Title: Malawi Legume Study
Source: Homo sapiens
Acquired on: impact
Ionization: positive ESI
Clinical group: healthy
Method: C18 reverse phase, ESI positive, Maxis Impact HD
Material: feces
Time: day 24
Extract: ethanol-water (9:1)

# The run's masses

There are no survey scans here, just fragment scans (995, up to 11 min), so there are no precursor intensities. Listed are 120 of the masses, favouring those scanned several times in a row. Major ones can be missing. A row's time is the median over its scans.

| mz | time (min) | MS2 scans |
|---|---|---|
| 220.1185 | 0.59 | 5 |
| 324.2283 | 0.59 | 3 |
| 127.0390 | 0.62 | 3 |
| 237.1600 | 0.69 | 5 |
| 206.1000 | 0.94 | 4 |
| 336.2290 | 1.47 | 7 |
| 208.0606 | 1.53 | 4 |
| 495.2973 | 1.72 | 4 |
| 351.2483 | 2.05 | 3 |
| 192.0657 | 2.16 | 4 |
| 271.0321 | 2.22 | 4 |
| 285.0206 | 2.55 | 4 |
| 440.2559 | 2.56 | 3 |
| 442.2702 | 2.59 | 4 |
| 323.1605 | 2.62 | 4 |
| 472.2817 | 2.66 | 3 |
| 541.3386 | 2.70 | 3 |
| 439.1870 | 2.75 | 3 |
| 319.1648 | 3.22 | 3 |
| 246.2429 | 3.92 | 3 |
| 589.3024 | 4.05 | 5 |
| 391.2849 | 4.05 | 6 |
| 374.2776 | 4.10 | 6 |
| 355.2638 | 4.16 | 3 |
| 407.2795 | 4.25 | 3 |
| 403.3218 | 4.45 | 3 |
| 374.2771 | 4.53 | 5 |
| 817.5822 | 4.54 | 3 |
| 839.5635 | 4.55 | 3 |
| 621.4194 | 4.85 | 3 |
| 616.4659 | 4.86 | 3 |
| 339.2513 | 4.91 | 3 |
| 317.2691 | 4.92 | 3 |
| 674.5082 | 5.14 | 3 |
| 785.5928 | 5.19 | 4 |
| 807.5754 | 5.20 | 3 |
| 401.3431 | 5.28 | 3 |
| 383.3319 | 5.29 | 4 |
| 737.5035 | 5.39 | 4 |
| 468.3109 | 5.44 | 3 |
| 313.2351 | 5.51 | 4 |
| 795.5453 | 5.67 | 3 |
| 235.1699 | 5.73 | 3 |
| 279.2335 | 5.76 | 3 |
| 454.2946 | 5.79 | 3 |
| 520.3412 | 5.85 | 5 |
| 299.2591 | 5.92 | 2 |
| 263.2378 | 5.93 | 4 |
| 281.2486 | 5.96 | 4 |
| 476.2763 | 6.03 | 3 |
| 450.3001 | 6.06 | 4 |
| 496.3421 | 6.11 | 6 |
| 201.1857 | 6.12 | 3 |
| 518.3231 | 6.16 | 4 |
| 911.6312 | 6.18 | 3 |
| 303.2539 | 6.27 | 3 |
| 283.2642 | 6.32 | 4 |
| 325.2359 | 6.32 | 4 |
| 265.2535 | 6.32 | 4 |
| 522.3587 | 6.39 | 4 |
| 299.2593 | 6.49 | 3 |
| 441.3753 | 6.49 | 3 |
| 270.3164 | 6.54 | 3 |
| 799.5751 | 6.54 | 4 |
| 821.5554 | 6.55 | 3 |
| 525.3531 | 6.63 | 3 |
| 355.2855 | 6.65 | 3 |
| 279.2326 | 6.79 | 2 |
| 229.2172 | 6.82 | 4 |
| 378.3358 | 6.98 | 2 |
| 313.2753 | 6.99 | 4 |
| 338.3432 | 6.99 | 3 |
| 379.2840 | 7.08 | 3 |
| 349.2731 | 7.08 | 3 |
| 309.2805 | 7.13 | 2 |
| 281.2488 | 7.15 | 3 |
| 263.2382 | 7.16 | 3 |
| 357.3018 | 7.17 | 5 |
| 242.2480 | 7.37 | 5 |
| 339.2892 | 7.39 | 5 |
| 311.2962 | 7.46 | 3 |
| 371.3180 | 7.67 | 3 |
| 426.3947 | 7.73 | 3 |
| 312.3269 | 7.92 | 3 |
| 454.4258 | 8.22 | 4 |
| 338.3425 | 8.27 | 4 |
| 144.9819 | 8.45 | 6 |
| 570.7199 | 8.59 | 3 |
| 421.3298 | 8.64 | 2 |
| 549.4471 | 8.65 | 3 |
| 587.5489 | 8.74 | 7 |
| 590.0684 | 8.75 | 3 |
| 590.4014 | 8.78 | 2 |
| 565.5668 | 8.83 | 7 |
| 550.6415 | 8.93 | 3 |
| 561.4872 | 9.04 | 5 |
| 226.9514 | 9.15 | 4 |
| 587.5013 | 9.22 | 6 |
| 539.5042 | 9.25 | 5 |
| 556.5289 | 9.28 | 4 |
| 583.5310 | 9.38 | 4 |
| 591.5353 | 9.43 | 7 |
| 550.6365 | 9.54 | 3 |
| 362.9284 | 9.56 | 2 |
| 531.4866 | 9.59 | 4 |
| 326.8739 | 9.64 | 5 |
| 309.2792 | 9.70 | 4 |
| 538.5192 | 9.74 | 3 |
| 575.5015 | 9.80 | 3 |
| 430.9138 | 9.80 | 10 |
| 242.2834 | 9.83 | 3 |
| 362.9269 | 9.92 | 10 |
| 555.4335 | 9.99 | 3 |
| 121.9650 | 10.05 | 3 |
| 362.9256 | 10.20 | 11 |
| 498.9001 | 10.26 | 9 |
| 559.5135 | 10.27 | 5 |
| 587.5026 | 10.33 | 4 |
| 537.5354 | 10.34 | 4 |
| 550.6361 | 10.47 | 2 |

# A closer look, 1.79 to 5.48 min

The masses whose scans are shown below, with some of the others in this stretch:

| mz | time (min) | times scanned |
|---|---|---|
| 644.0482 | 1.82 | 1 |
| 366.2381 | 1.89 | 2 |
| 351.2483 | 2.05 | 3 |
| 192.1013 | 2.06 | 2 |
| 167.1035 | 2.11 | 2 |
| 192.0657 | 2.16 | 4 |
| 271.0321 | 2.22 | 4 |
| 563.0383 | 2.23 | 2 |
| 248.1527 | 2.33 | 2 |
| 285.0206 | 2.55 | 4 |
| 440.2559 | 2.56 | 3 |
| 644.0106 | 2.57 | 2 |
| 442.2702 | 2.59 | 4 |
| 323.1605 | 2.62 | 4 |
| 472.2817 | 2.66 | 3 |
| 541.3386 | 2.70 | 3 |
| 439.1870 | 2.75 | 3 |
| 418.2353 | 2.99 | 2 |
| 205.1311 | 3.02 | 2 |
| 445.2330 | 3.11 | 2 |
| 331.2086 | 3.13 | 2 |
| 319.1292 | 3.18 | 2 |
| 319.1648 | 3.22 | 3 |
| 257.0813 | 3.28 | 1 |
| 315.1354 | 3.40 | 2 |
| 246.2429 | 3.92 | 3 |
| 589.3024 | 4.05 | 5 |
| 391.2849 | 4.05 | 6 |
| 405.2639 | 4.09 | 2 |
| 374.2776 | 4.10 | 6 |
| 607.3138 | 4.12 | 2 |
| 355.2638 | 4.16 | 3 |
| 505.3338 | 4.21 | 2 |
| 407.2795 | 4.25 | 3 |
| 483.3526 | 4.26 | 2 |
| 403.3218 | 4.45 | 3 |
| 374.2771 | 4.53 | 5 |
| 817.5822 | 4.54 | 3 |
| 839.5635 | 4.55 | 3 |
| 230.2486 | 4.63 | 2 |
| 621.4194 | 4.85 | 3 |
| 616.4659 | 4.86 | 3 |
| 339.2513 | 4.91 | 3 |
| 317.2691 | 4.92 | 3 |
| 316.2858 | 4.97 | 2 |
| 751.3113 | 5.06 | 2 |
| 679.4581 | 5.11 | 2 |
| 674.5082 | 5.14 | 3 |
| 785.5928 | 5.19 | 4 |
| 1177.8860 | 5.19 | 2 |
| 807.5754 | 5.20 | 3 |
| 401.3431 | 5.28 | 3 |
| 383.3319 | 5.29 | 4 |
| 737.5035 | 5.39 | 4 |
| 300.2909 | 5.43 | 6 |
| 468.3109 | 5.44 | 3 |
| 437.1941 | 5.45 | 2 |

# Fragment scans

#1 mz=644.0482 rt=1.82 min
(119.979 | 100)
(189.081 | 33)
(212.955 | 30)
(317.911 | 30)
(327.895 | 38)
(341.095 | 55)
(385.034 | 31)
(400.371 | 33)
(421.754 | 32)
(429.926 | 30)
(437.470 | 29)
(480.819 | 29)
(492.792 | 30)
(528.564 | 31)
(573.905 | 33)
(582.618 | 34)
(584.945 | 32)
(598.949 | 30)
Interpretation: Reads as inorganic or metal-containing ion.

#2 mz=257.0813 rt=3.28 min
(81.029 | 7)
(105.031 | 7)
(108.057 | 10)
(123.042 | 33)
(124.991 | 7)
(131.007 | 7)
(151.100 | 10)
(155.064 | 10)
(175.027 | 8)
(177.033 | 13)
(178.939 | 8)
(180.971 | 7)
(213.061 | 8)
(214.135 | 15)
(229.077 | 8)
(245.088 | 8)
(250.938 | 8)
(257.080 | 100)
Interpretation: Composition C15H13O4+; not identified further. A better scan would help confirm this.

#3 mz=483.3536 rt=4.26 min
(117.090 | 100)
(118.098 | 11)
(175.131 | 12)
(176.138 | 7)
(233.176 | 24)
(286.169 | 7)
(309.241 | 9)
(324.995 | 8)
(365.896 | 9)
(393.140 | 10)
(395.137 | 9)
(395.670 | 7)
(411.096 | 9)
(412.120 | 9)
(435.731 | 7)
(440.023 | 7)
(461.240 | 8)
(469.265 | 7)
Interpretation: Tentatively PPG (8), CC(O)COC(C)COC(C)COC(C)COC(C)COC(C)COC(C)COC(C)CO (C24H50O9, [M+H]+).
Annotated peaks:
117.090 C6H13O2+
Possible structures for C24H50O9 [M+H]+ (probability):
PPG (8), CC(O)COC(C)COC(C)COC(C)COC(C)COC(C)COC(C)COC(C)CO (0.53)
not listed (0.47)

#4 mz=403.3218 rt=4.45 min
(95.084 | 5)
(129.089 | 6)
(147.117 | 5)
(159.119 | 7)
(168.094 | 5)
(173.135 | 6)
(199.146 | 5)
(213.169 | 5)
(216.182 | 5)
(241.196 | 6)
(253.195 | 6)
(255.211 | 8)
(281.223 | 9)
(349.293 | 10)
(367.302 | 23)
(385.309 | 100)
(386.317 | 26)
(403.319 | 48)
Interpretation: Composition C26H43O3+; not identified further. A better scan would help confirm this.
Annotated peaks:
147.117 C11H15+
255.211 C19H27+
385.309 C26H41O2+
386.317 C26H42O2+•
403.319 C26H43O3+ precursor

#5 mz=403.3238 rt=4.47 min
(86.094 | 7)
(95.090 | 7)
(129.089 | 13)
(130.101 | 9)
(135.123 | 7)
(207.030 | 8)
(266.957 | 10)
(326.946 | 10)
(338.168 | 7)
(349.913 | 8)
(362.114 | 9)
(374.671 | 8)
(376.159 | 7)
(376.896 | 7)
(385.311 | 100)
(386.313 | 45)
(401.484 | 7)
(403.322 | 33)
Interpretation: Tentative composition C26H43O3+. A better scan would help confirm this.
Annotated peaks:
385.311 C26H41O2+
403.322 C26H43O3+ precursor

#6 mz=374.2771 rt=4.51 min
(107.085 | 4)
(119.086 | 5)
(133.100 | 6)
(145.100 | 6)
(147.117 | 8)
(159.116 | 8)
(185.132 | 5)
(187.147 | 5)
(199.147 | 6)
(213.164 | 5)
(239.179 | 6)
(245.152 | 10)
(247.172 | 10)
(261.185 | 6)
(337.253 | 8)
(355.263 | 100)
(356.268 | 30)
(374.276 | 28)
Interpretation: Fragments with one fitting formula: 159.116 C12H15+, 147.117 C11H15+. No confident formula. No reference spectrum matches.

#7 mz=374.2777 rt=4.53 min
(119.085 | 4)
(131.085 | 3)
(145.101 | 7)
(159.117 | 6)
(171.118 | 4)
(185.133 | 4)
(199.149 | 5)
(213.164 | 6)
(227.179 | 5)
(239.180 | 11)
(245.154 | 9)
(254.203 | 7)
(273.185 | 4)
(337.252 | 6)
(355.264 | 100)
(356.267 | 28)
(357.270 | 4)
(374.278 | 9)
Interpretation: Fragments with one fitting formula: 159.117 C12H15+, 145.101 C11H13+. No confident formula. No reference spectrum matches.

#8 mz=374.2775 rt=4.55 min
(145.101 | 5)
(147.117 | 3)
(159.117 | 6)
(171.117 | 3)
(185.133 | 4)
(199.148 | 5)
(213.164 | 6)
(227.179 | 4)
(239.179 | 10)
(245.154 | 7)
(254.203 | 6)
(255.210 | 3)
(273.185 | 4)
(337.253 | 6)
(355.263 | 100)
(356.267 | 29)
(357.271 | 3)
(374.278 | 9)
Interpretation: Fragments with one fitting formula: 159.117 C12H15+, 145.101 C11H13+. No confident formula. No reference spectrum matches.

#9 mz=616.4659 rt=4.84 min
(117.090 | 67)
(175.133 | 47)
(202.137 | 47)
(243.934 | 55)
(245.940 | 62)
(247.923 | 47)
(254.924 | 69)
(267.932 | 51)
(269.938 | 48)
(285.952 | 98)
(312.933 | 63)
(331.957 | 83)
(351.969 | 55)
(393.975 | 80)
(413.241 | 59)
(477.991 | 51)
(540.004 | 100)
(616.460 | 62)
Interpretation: Composition C30H66NO11+; not identified further. A better scan would help confirm this. Much of the strong signal is not assigned to this ion.

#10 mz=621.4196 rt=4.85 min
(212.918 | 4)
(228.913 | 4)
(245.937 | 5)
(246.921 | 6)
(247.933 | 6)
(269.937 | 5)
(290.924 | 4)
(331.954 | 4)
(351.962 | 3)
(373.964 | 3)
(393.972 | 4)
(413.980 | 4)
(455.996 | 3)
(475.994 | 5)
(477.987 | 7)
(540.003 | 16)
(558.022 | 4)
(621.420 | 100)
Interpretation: Composition C30H62NaO11+; not identified further. Another ion of the same compound would help confirm this.

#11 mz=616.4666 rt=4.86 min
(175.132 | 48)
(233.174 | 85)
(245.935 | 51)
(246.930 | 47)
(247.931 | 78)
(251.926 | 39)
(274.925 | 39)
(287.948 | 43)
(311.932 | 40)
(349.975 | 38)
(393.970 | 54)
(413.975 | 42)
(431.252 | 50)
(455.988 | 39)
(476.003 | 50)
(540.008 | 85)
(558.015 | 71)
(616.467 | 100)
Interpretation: Composition C30H66NO11+; not identified further. A better scan would help confirm this. Much of the strong signal is not assigned to this ion.

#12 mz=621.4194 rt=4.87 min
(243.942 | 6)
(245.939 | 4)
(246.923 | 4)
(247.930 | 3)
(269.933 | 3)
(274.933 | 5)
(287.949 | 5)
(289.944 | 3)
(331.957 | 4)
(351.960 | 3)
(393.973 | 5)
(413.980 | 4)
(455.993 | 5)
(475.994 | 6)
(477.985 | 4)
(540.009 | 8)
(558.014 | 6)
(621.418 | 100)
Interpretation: Composition C30H62NaO11+; not identified further. Another ion of the same compound would help confirm this.

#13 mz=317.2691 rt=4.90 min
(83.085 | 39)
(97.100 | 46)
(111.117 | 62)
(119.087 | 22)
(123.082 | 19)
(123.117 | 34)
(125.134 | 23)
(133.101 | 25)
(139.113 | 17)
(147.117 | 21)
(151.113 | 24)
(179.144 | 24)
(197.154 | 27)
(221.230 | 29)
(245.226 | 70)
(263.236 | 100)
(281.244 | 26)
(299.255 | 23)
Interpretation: Composition C18H37O4+; not identified further. A better scan would help confirm this.

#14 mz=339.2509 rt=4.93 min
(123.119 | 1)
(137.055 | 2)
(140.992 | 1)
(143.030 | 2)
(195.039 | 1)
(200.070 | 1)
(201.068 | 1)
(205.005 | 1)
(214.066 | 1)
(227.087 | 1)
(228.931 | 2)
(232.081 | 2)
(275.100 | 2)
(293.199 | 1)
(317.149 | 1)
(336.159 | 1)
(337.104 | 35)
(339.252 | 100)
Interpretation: Tentative composition C18H36NaO4+. A better scan would help confirm this.

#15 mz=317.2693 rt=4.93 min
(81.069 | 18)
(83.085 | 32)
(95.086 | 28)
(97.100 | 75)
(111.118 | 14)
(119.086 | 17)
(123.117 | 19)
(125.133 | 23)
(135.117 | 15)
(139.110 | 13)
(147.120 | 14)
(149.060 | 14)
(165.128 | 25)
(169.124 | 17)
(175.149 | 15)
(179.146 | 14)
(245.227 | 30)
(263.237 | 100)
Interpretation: [M+H]+ of C18H36O4; a weak lead is 9,10-Dihydroxystearic acid, CCCCCCCCC(O)C(O)CCCCCCCC(=O)O or something close to it. A better scan would help confirm this.
Annotated peaks:
81.069 C6H9+
83.085 C6H11+
95.086 C7H11+
97.100 C7H13+
119.086 C9H11+
123.117 C9H15+
125.133 C9H17+
135.117 C10H15+
165.128 C11H17O+
245.227 C18H29+
263.237 C18H31O+
Possible structures for C18H36O4 [M+H]+ (probability):
9,10-Dihydroxystearic acid, CCCCCCCCC(O)C(O)CCCCCCCC(=O)O (0.41)
9,18-dihydroxyoctadecanoic acid, O=C(O)CCCCCCCC(O)CCCCCCCCCO (0.07)
8,11-dihydroxyoctadecanoic acid, CCCCCCCC(O)CCC(O)CCCCCCC(=O)O (0.03)
not listed (0.49)

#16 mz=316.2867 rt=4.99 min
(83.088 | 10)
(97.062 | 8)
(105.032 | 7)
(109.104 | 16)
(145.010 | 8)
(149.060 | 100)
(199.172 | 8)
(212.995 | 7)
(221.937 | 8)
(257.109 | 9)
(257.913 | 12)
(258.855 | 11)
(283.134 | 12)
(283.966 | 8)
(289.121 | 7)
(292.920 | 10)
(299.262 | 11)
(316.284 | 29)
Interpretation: Tentative composition C18H38NO3+. A better scan would help confirm this.

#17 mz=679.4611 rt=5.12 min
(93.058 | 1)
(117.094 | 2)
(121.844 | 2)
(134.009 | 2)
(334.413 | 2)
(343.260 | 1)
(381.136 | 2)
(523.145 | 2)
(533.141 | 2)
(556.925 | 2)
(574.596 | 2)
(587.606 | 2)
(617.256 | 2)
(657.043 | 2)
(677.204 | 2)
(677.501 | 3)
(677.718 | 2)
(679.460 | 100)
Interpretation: Tentative composition C33H68NaO12+. Another ion of the same compound would help confirm this.

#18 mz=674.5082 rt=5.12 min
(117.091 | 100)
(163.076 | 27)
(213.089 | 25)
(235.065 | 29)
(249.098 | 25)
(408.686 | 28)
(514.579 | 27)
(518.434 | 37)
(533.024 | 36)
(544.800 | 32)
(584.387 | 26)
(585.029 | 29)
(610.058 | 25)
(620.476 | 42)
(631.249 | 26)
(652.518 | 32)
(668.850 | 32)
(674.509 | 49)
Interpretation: Tentative composition C33H72NO12+. A better scan would help confirm this.

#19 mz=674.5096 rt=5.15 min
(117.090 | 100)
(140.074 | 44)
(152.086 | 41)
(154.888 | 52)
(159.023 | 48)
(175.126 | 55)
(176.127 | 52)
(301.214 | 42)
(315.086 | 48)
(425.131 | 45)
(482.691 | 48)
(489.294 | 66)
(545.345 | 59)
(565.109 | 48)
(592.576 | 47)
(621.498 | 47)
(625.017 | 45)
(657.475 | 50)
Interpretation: Tentative composition C33H72NO12+. A better scan would help confirm this. Much of the strong signal is not assigned to this ion.

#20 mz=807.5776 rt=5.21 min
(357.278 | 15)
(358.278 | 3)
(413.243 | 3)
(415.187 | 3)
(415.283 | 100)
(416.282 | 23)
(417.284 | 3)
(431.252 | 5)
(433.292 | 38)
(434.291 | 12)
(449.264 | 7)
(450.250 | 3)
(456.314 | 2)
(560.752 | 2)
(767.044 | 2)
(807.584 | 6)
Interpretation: Composition C48H80NaO8+; not identified further. A better scan would help confirm this.
Annotated peaks:
357.278 C24H37O2+
415.283 C24H40NaO4+
433.292 C24H42NaO5+
807.584 C48H80NaO8+ precursor

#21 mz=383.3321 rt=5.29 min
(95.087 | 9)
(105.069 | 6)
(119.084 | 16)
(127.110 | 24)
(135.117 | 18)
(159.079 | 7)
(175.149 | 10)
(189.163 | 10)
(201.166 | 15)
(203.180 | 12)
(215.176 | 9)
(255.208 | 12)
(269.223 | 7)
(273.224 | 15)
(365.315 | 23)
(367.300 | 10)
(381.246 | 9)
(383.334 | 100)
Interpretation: Fragments with one fitting formula: 135.117 C10H15+. No confident formula. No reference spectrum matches.

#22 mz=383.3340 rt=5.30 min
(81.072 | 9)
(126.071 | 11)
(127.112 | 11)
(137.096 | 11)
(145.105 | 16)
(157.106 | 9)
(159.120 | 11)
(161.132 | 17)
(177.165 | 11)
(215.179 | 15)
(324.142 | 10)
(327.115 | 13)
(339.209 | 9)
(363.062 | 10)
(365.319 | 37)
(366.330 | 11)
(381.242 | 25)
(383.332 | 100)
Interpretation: Fragments with one fitting formula: 161.132 C12H17+, 137.096 C9H13O+, 127.112 C8H15O+. No confident formula. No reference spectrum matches.

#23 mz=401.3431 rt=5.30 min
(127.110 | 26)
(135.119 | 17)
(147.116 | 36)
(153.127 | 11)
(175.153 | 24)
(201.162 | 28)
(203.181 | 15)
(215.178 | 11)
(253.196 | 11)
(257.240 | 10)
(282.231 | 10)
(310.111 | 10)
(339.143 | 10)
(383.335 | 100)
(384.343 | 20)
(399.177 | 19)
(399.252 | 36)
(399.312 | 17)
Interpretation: Composition C27H45O2+; not identified further.

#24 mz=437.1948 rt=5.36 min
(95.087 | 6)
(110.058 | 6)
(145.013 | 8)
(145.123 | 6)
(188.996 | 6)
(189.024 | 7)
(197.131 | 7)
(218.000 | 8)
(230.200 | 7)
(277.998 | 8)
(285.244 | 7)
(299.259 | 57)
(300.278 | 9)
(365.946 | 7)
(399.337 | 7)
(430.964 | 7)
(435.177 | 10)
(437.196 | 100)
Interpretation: Tentative composition C24H30NaO6+.

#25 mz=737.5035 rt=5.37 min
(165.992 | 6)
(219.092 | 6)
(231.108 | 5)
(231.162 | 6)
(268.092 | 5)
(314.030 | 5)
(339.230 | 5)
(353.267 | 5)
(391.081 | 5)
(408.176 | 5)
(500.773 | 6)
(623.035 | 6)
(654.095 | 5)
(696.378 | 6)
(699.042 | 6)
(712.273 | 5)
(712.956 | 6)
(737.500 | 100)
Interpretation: Composition C36H74NaO13+; not identified further. Another ion of the same compound would help confirm this.

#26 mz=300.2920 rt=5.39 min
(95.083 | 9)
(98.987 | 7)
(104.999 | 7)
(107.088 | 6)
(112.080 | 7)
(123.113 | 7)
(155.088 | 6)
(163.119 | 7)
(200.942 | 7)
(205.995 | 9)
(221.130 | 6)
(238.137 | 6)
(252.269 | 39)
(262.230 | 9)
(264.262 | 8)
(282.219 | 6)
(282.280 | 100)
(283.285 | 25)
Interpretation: Composition C18H38NO2+; not identified further. A better scan would help confirm this.
Annotated peaks:
252.269 C17H34N+
282.280 C18H36NO+

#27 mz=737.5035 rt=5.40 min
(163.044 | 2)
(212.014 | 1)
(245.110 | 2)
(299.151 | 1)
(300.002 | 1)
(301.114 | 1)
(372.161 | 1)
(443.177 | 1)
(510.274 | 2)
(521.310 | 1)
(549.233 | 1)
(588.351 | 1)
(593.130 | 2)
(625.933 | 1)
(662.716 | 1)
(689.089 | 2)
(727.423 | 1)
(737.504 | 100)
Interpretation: Composition C36H74NaO13+; not identified further. Another ion of the same compound would help confirm this.

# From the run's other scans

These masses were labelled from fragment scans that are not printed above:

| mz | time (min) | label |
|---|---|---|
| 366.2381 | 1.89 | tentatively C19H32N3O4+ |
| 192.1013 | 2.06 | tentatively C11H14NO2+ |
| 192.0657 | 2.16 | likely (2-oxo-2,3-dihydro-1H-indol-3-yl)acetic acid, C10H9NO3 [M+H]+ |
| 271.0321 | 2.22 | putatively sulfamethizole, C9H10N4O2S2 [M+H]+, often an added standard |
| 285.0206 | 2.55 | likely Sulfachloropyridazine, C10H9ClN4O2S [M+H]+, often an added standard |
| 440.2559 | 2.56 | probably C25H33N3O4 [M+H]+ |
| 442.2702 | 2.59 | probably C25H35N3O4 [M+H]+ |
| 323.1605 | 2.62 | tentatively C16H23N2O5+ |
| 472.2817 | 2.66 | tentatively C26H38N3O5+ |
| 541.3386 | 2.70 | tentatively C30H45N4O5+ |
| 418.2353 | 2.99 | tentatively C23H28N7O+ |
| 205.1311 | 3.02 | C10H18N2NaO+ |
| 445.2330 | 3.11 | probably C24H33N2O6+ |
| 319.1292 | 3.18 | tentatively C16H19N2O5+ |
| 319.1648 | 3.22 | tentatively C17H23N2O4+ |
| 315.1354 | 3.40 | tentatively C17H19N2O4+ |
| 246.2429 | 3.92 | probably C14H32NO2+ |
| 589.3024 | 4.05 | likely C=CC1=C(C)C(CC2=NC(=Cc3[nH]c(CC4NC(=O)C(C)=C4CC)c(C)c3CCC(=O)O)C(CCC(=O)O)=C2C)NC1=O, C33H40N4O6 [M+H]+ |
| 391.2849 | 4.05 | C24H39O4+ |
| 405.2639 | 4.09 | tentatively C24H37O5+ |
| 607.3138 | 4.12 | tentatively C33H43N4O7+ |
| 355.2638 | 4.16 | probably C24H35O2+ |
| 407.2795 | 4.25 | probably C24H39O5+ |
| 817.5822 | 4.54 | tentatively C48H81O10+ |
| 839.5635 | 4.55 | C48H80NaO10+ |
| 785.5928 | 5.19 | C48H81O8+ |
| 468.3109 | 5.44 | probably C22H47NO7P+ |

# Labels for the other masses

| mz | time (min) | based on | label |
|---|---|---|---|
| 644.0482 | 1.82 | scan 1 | probably an inorganic or metal-containing ion |
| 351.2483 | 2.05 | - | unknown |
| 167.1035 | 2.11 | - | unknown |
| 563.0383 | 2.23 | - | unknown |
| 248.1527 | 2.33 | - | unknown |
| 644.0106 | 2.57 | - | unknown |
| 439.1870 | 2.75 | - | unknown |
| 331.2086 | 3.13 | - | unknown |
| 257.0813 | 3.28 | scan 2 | probably C15H13O4+ |
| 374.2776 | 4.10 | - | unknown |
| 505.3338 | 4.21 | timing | probably [M+Na]+ of the molecule that gives 483.3526 (tentatively PPG (8)), usually a lab contaminant |
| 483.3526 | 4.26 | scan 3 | tentatively PPG (8), C24H50O9 [M+H]+, usually a lab contaminant |
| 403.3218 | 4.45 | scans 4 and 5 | probably C26H43O3+ |
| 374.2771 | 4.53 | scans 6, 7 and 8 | unknown |
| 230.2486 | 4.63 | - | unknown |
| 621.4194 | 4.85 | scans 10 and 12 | probably C30H62NaO11+ |
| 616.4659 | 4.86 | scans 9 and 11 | probably C30H66NO11+ (the spectrum may be mixed) |
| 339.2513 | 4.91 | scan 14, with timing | probably [M+Na]+ of the molecule that gives 317.2691 (tentatively 9,10-Dihydroxystearic acid or an isomer) |
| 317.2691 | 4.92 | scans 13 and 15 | tentatively 9,10-Dihydroxystearic acid or an isomer, C18H36O4 [M+H]+ |
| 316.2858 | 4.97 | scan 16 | tentatively C18H38NO3+ |
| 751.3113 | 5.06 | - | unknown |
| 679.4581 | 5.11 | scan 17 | tentatively C33H68NaO12+ |
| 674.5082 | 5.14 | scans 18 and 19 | tentatively C33H72NO12+ |
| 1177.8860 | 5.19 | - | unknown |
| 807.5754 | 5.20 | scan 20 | probably C48H80NaO8+ |
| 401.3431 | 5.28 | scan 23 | probably C27H45O2+ |
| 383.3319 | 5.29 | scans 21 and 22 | unknown |
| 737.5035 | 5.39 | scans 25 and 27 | probably C36H74NaO13+ |
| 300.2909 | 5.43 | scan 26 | probably C18H38NO2+ |
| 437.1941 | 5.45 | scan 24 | tentatively C24H30NaO6+ |

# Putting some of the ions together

- At 4.26 min, 2 masses probably come from one molecule, tentatively PPG (8) (C24H50O9), usually a lab contaminant: 483.3526 [M+H]+ and 505.3338 [M+Na]+.
- At 4.92 min, 2 masses probably come from one molecule, tentatively 9,10-Dihydroxystearic acid or an isomer (C18H36O4): 317.2691 [M+H]+ and 339.2513 [M+Na]+.